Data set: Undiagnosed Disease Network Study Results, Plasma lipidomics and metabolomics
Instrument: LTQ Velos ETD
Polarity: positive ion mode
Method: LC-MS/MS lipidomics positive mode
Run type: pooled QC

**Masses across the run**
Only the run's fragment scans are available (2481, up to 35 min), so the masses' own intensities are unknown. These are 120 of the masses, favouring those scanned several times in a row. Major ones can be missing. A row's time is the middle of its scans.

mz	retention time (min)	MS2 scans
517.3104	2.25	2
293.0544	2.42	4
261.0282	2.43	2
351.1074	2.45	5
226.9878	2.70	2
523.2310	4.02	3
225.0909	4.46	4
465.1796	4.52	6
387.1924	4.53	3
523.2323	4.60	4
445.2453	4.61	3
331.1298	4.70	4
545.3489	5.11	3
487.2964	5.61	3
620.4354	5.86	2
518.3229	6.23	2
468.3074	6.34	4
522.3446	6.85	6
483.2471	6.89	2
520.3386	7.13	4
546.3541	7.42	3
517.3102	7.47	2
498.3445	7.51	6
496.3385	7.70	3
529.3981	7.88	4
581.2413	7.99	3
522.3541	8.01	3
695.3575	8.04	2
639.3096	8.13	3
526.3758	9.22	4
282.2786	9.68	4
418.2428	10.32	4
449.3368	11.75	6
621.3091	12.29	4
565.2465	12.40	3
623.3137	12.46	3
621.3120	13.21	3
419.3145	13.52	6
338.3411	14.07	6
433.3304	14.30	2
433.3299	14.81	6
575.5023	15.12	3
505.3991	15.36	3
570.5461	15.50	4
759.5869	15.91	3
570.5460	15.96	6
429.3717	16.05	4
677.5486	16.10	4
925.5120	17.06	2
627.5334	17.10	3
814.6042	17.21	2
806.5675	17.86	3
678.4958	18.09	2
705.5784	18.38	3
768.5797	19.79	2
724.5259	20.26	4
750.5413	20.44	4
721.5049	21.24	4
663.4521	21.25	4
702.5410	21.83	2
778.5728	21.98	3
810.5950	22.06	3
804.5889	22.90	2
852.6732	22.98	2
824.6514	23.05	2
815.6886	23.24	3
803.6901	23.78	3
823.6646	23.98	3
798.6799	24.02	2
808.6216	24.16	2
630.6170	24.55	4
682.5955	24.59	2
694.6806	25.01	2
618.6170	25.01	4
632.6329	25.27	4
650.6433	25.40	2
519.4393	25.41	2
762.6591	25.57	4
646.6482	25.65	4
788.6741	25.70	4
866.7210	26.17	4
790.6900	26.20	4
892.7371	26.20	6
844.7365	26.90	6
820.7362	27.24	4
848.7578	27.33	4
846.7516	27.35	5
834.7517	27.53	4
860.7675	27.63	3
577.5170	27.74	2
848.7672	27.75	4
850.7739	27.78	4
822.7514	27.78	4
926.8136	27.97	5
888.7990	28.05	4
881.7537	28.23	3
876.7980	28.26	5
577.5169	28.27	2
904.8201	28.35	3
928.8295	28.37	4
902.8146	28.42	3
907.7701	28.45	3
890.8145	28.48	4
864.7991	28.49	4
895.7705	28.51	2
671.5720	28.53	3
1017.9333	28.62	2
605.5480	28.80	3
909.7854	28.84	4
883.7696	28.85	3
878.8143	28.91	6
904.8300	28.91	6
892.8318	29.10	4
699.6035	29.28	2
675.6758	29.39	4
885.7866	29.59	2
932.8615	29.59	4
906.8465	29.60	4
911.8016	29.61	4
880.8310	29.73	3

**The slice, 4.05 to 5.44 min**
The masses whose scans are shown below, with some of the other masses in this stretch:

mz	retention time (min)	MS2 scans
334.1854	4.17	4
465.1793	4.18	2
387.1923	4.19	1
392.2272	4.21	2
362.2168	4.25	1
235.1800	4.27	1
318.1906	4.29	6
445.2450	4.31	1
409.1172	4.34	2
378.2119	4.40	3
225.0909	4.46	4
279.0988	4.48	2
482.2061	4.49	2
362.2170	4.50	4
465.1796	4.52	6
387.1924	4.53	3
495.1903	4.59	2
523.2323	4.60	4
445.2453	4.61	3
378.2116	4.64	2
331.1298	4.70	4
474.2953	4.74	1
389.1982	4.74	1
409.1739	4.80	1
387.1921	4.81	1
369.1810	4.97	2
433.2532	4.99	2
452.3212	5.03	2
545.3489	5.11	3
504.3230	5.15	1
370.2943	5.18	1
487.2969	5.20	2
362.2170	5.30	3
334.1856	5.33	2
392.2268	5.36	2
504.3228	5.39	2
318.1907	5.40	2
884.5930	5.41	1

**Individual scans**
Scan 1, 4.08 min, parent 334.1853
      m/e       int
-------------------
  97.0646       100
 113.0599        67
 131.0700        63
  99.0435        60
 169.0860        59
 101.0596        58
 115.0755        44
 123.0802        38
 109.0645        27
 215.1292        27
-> Ion formula C15H28NO7+; adduct and structure open. This scan alone may not settle the call. Confidence 0.95.
Assigned peaks:
97.0646: C6H9O+
99.0435: C5H7O2+
101.0596: C5H9O2+
109.0645: C7H9O+
113.0599: C6H9O2+
115.0755: C6H11O2+
123.0802: C8H11O+
131.0700: C6H11O3+
169.0860: C9H13O3+
215.1292: C14H17NO+•

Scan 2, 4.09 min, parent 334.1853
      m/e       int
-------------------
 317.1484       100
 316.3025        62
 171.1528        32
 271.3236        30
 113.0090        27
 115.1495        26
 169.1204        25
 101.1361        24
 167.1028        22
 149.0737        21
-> Ion formula C15H28NO7+; adduct and structure open. This scan alone may not settle the call.

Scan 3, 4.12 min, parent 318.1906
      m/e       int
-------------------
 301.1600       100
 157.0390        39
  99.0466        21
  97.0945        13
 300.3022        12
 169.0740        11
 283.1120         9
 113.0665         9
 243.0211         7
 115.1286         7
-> Ion formula C15H28NO6+; adduct and structure open. This scan alone may not settle the call.

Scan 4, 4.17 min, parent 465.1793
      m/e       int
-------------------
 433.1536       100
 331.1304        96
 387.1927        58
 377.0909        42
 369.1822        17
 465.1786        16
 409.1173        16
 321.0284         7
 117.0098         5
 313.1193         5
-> Mass differences fit CH4O to 433.1536, C4H8 to 409.1173. Formula candidates: C20H35O8P2+ 0.68. Top candidate: [M+H]+ of C20H34O8P2. Under C20H35O8P2+: peaks explained: 433.1536 C19H31O7P2+, 409.1173 C16H27O8P2+, 377.0909 C15H23O7P2+, 369.1822 C19H30O5P+, 321.0284 C11H15O7P2+, 313.1193 C15H22O5P+. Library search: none.

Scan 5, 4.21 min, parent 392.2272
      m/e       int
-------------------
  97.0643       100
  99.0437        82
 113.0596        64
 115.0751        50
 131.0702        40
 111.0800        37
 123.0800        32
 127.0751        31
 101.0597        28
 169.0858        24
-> Tentative composition C18H34NO8+. Confidence 0.64.
Assigned peaks:
97.0643: C6H9O+
99.0437: C5H7O2+
101.0597: C5H9O2+
111.0800: C7H11O+
113.0596: C6H9O2+
115.0751: C6H11O2+
123.0800: C8H11O+
127.0751: C7H11O2+
131.0702: C6H11O3+
169.0858: C9H13O3+

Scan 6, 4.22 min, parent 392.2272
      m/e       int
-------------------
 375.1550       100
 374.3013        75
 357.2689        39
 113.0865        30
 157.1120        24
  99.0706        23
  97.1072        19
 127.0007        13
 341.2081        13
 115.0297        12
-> Tentative composition C18H34NO8+. This scan alone may not settle the call. Much of the strong signal is not assigned to this ion.

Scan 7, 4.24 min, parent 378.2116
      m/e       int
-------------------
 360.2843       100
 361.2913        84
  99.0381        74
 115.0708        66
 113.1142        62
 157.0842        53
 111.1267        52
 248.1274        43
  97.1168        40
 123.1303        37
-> Tentative composition C17H32NO8+. This scan alone may not settle the call. Much of the strong signal is not assigned to this ion.

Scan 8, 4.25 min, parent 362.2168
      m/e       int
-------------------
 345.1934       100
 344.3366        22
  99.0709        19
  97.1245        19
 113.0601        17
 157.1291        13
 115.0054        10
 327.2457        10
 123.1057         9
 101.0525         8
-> Ion formula C17H32NO7+; adduct and structure open. This scan alone may not settle the call.

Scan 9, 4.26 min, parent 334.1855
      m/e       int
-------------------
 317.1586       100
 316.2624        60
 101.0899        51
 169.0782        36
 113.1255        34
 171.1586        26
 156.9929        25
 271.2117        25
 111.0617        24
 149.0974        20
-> Ion formula C15H28NO7+; adduct and structure open. This scan alone may not settle the call. Much of the strong signal is not assigned to this ion.

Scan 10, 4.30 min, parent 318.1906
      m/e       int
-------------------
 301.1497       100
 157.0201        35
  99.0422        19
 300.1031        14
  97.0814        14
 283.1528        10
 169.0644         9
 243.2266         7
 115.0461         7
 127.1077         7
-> Ion formula C15H28NO6+; adduct and structure open. This scan alone may not settle the call.

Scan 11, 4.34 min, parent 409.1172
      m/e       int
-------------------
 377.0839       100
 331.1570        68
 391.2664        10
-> Likely metal adduct ion. This scan alone may not settle the call. Confidence 0.79.

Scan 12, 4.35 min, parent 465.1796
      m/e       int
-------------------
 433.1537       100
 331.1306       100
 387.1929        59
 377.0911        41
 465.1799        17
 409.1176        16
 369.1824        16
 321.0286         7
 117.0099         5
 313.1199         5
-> Mass differences fit CH4O to 433.1537, C4H8 to 409.1176. Formula candidates: C20H35O8P2+ 0.57. Top candidate: [M+H]+ of C20H34O8P2. Under C20H35O8P2+: peaks explained: 433.1537 C19H31O7P2+, 409.1176 C16H27O8P2+, 377.0911 C15H23O7P2+, 369.1824 C19H30O5P+, 321.0286 C11H15O7P2+, 313.1199 C15H22O5P+. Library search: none.

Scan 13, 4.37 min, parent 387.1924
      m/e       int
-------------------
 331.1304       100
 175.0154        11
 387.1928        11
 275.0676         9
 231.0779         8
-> Mass differences fit C4H8 to 331.1304. Formula candidates: C19H32O6P+ 0.55; C24H28NaO3+ 0.08. Under C19H32O6P+: assigned ions: 331.1304 C15H24O6P+, 275.0676 C11H16O6P+, 231.0779 C10H16O4P+, 175.0154 C6H8O4P+. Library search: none.

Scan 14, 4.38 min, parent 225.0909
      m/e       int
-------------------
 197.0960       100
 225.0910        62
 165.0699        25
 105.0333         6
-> [M+H-H2O]+ of C15H14O3; best candidate, uncertain: methyl 2-hydroxy-2,2-diphenylacetate, COC(=O)C(O)(c1ccccc1)c1ccccc1. Confidence 0.69.
Assigned peaks:
105.0333: C7H5O+
165.0699: C13H9+ (C2H4O2 lost)
197.0960: C14H13O+ (CO lost)
225.0910: C15H13O2+ (precursor)
Candidates for C15H14O3 [M+H-H2O]+, with the chance of each:
methyl 2-hydroxy-2,2-diphenylacetate, COC(=O)C(O)(c1ccccc1)c1ccccc1 (69%)
not listed (31%)

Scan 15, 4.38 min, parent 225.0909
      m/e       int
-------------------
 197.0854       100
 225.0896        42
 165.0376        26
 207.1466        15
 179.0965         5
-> Ion formula C15H13O2+; adduct and structure open. This scan alone may not settle the call. Much of the strong signal is not assigned to this ion.

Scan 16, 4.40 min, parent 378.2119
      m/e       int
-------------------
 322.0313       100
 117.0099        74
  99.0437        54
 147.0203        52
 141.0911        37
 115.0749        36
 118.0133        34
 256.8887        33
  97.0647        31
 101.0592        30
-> Tentative composition C17H32NO8+. This scan alone may not settle the call. Confidence 0.81.
Assigned peaks:
97.0647: C6H9O+
99.0437: C5H7O2+
101.0592: C5H9O2+
115.0749: C6H11O2+
141.0911: C8H13O2+

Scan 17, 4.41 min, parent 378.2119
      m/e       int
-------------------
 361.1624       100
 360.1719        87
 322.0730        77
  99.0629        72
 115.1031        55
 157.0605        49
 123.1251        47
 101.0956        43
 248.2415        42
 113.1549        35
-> Tentative composition C17H32NO8+. This scan alone may not settle the call. Much of the strong signal is not assigned to this ion.

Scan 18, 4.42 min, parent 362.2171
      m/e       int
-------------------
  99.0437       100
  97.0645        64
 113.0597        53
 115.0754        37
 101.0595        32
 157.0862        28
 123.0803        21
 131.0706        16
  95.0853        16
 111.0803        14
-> Likely formula C17H28O7 ([M+NH4]+, ion C17H32NO7+). Confidence 0.79.
Assigned peaks:
95.0853: C7H11+
97.0645: C6H9O+
99.0437: C5H7O2+
101.0595: C5H9O2+
111.0803: C7H11O+
113.0597: C6H9O2+
115.0754: C6H11O2+
123.0803: C8H11O+
131.0706: C6H11O3+
157.0862: C8H13O3+

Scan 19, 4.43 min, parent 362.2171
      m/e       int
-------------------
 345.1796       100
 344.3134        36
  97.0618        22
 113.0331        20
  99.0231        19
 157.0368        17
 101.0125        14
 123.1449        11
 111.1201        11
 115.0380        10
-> Ion formula C17H32NO7+; adduct and structure open. This scan alone may not settle the call.

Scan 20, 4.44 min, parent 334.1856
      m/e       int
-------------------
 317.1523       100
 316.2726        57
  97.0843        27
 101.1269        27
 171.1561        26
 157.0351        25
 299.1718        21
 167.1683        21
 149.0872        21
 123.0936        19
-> Tentative composition C15H28NO7+. This scan alone may not settle the call. Much of the strong signal is not assigned to this ion.

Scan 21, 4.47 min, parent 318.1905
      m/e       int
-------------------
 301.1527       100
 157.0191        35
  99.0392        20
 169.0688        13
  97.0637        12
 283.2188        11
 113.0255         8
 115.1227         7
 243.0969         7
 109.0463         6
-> Ion formula C15H28NO6+; adduct and structure open. This scan alone may not settle the call.

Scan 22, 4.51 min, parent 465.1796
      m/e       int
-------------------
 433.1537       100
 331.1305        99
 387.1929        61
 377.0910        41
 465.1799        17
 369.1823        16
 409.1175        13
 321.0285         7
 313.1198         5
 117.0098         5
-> Mass differences fit CH4O to 433.1537, C4H8 to 409.1175. Formula candidates: C20H35O8P2+ 0.56. Top candidate: [M+H]+ of C20H34O8P2. Under C20H35O8P2+: fragments: 433.1537 C19H31O7P2+, 409.1175 C16H27O8P2+, 377.0910 C15H23O7P2+, 369.1823 C19H30O5P+, 321.0285 C11H15O7P2+, 313.1198 C15H22O5P+. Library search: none.

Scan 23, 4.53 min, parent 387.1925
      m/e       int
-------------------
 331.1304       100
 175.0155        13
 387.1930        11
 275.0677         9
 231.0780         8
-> Mass differences fit C4H8 to 331.1304. Formula candidates: C19H32O6P+ 0.53; C24H28NaO3+ 0.08. Under C19H32O6P+: fragment formulas: 331.1304 C15H24O6P+, 275.0677 C11H16O6P+, 231.0780 C10H16O4P+, 175.0155 C6H8O4P+. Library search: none.

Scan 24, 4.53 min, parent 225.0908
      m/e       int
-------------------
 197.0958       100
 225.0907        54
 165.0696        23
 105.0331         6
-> [M+H-H2O]+ of C15H14O3; best candidate, uncertain: methyl 2-hydroxy-2,2-diphenylacetate, COC(=O)C(O)(c1ccccc1)c1ccccc1. Confidence 0.69.
Assigned peaks:
105.0331: C7H5O+
165.0696: C13H9+ (C2H4O2 lost)
197.0958: C14H13O+ (CO lost)
225.0907: C15H13O2+ (precursor)
Candidates for C15H14O3 [M+H-H2O]+, with the chance of each:
methyl 2-hydroxy-2,2-diphenylacetate, COC(=O)C(O)(c1ccccc1)c1ccccc1 (69%)
not listed (31%)

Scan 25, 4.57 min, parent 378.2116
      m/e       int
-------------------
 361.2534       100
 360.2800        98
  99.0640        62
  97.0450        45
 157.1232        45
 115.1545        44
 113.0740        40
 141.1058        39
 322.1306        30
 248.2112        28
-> Tentative composition C17H32NO8+. This scan alone may not settle the call. Much of the strong signal is not assigned to this ion.

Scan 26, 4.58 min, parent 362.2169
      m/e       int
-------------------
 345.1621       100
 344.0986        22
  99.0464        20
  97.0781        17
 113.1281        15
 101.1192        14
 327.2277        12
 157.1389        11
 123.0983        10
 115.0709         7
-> Ion formula C17H32NO7+; adduct and structure open. This scan alone may not settle the call. Much of the strong signal is not assigned to this ion.

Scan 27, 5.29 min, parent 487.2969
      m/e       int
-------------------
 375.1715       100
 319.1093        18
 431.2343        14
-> [M+H]+ of C29H43O4P; best candidate, uncertain: CC(C)(C)c1cc2c(c(C(C)(C)C)c1)OP(=O)(O)Oc1c(cc(C(C)(C)C)cc1C(C)(C)C)C2. Confidence 0.54. Likely class: Organic phosphoric acids and derivatives.
Assigned peaks:
319.1093: C17H20O4P+
375.1715: C21H28O4P+
431.2343: C25H36O4P+ (C4H8 lost)
Candidates for C29H43O4P [M+H]+, with the chance of each:
CC(C)(C)c1cc2c(c(C(C)(C)C)c1)OP(=O)(O)Oc1c(cc(C(C)(C)C)cc1C(C)(C)C)C2 (54%)
CC(C)(C)c1ccc2c(C(C)(C)C)c1Cc1c(C(C)(C)C)ccc(c1C(C)(C)C)OP(=O)(O)O2 (4%)
COP1(=O)Oc2c(cc(C(C)(C)C)cc2C(C)(C)C)-c2cc(C(C)(C)C)cc(C(C)(C)C)c2O1 (4%)
CC(C)(C)c1cc2c(c(C(C)(C)C)c1)Cc1c(cc(C(C)(C)C)cc1C(C)(C)C)OP(=O)(O)O2 (4%)
not listed (34%)

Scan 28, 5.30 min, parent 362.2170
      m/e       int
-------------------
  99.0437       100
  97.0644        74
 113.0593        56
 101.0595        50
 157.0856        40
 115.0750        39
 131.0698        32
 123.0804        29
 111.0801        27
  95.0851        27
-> Likely formula C17H28O7 ([M+NH4]+, ion C17H32NO7+). Confidence 0.77.
Assigned peaks:
95.0851: C7H11+
97.0644: C6H9O+
99.0437: C5H7O2+
101.0595: C5H9O2+
111.0801: C7H11O+
113.0593: C6H9O2+
115.0750: C6H11O2+
123.0804: C8H11O+
131.0698: C6H11O3+
157.0856: C8H13O3+

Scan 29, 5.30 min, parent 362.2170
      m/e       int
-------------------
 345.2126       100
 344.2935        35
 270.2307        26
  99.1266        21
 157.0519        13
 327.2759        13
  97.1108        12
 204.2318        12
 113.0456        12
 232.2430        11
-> Ion formula C17H32NO7+; adduct and structure open. This scan alone may not settle the call.

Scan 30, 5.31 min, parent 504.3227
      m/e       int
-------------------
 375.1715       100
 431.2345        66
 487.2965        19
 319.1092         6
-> Tentative composition C29H47NO4P+. Confidence 0.59.
Assigned peaks:
319.1092: C17H20O4P+
375.1715: C21H28O4P+
431.2345: C25H36O4P+ (C4H11N lost)
487.2965: C29H44O4P+ (NH3 lost)
Candidates for C29H43O4P [M+NH4]+, with the chance of each:
CC(C)(C)c1cc2c(c(C(C)(C)C)c1)OP(=O)(O)Oc1c(cc(C(C)(C)C)cc1C(C)(C)C)C2 (47%)
not listed (53%)

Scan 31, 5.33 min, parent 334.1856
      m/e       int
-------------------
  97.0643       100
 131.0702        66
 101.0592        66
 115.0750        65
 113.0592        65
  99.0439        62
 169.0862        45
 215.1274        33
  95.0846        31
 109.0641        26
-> Likely formula C15H24O7 ([M+NH4]+, ion C15H28NO7+). Confidence 0.77.
Assigned peaks:
95.0846: C7H11+
97.0643: C6H9O+
99.0439: C5H7O2+
101.0592: C5H9O2+
109.0641: C7H9O+
113.0592: C6H9O2+
115.0750: C6H11O2+
131.0702: C6H11O3+
169.0862: C9H13O3+
215.1274: C11H19O4+

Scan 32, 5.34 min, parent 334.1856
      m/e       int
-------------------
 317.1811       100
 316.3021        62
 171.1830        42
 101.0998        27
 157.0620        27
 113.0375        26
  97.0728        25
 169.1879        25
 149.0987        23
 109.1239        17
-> Ion formula C15H28NO7+; adduct and structure open. This scan alone may not settle the call.

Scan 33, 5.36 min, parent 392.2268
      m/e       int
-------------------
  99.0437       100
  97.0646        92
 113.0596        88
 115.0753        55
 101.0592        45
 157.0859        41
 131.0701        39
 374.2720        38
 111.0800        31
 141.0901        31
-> Tentative composition C18H34NO8+. This scan alone may not settle the call. Confidence 0.75.
Assigned peaks:
97.0646: C6H9O+
99.0437: C5H7O2+
101.0592: C5H9O2+
111.0800: C7H11O+
113.0596: C6H9O2+
115.0753: C6H11O2+
131.0701: C6H11O3+
141.0901: C8H13O2+
157.0859: C8H13O3+

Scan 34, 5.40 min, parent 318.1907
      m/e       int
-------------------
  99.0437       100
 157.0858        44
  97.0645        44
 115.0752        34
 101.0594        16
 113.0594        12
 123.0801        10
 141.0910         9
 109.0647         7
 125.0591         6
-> Likely formula C15H24O6 ([M+NH4]+, ion C15H28NO6+). Confidence 0.87.
Assigned peaks:
97.0645: C6H9O+
99.0437: C5H7O2+
101.0594: C5H9O2+
109.0647: C7H9O+
113.0594: C6H9O2+
115.0752: C6H11O2+
123.0801: C8H11O+
125.0591: C7H9O2+
141.0910: C8H13O2+
157.0858: C8H13O3+
Candidates for C15H24O6 [M+NH4]+, with the chance of each:
CC=COC1C(C2COC(C)(C)O2)OC2OC(C)(C)OC21 (11%)
not listed (89%)

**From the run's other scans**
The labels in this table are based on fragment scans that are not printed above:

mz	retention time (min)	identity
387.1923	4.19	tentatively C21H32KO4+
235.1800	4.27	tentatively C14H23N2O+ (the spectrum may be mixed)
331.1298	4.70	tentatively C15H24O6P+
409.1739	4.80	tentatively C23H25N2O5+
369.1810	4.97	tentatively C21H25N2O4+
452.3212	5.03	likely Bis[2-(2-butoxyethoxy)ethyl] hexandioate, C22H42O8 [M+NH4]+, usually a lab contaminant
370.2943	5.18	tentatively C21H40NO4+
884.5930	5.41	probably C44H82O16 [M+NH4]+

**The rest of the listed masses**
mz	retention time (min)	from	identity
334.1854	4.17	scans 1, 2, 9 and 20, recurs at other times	probably C15H28NO7+ (perhaps background, or a peak's tail)
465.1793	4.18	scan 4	no label
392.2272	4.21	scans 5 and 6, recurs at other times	tentatively C18H34NO8+ (perhaps background, or a peak's tail)
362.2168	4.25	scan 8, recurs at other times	probably C17H32NO7+ (perhaps background, or a peak's tail)
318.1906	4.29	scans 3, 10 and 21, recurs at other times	probably C15H28NO6+ (perhaps background, or a peak's tail)
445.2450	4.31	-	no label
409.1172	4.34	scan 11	probably a metal adduct ion
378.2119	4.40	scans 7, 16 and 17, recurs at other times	tentatively C17H32NO8+ (the spectrum may be mixed) (perhaps background, or a peak's tail)
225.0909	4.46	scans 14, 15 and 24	tentatively methyl 2-hydroxy-2,2-diphenylacetate, C15H14O3 [M+H-H2O]+
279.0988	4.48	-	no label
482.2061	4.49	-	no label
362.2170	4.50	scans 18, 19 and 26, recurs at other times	probably C17H28O7 [M+NH4]+ (perhaps background, or a peak's tail)
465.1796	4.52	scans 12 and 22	no label
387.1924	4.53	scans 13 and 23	no label
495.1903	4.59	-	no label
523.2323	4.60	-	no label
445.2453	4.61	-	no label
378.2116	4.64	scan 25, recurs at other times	tentatively C17H32NO8+ (the spectrum may be mixed) (perhaps background, or a peak's tail)
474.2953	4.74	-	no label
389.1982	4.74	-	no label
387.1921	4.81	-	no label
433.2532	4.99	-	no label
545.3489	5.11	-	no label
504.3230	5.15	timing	probably [M+NH4]+ of the molecule that gives 487.2969 (C29H43O4P), usually a lab contaminant
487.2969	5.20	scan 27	tentatively CC(C)(C)c1cc2c(c(C(C)(C)C)c1)OP(=O)(O)Oc1c(cc(C(C)(C)C)cc1C(C)(C)C)C2, C29H43O4P [M+H]+, usually a lab contaminant
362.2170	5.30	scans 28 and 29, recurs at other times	probably C17H28O7 [M+NH4]+ (perhaps background, or a peak's tail)
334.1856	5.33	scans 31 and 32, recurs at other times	probably C15H24O7 [M+NH4]+ (perhaps background, or a peak's tail)
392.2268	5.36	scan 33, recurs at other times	tentatively C18H34NO8+ (perhaps background, or a peak's tail)
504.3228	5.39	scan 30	tentatively C29H47NO4P+
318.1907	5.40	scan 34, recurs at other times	probably C15H24O6 [M+NH4]+ (perhaps background, or a peak's tail)

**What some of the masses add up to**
- At 5.20 min, 2 masses probably come from one molecule, tentatively CC(C)(C)c1cc2c(c(C(C)(C)C)c1)OP(=O)(O)Oc1c(cc(C(C)(C)C)cc1C(C)(C)C)C2 (C29H43O4P), usually a lab contaminant: 487.2969 [M+H]+ and 504.3230 [M+NH4]+.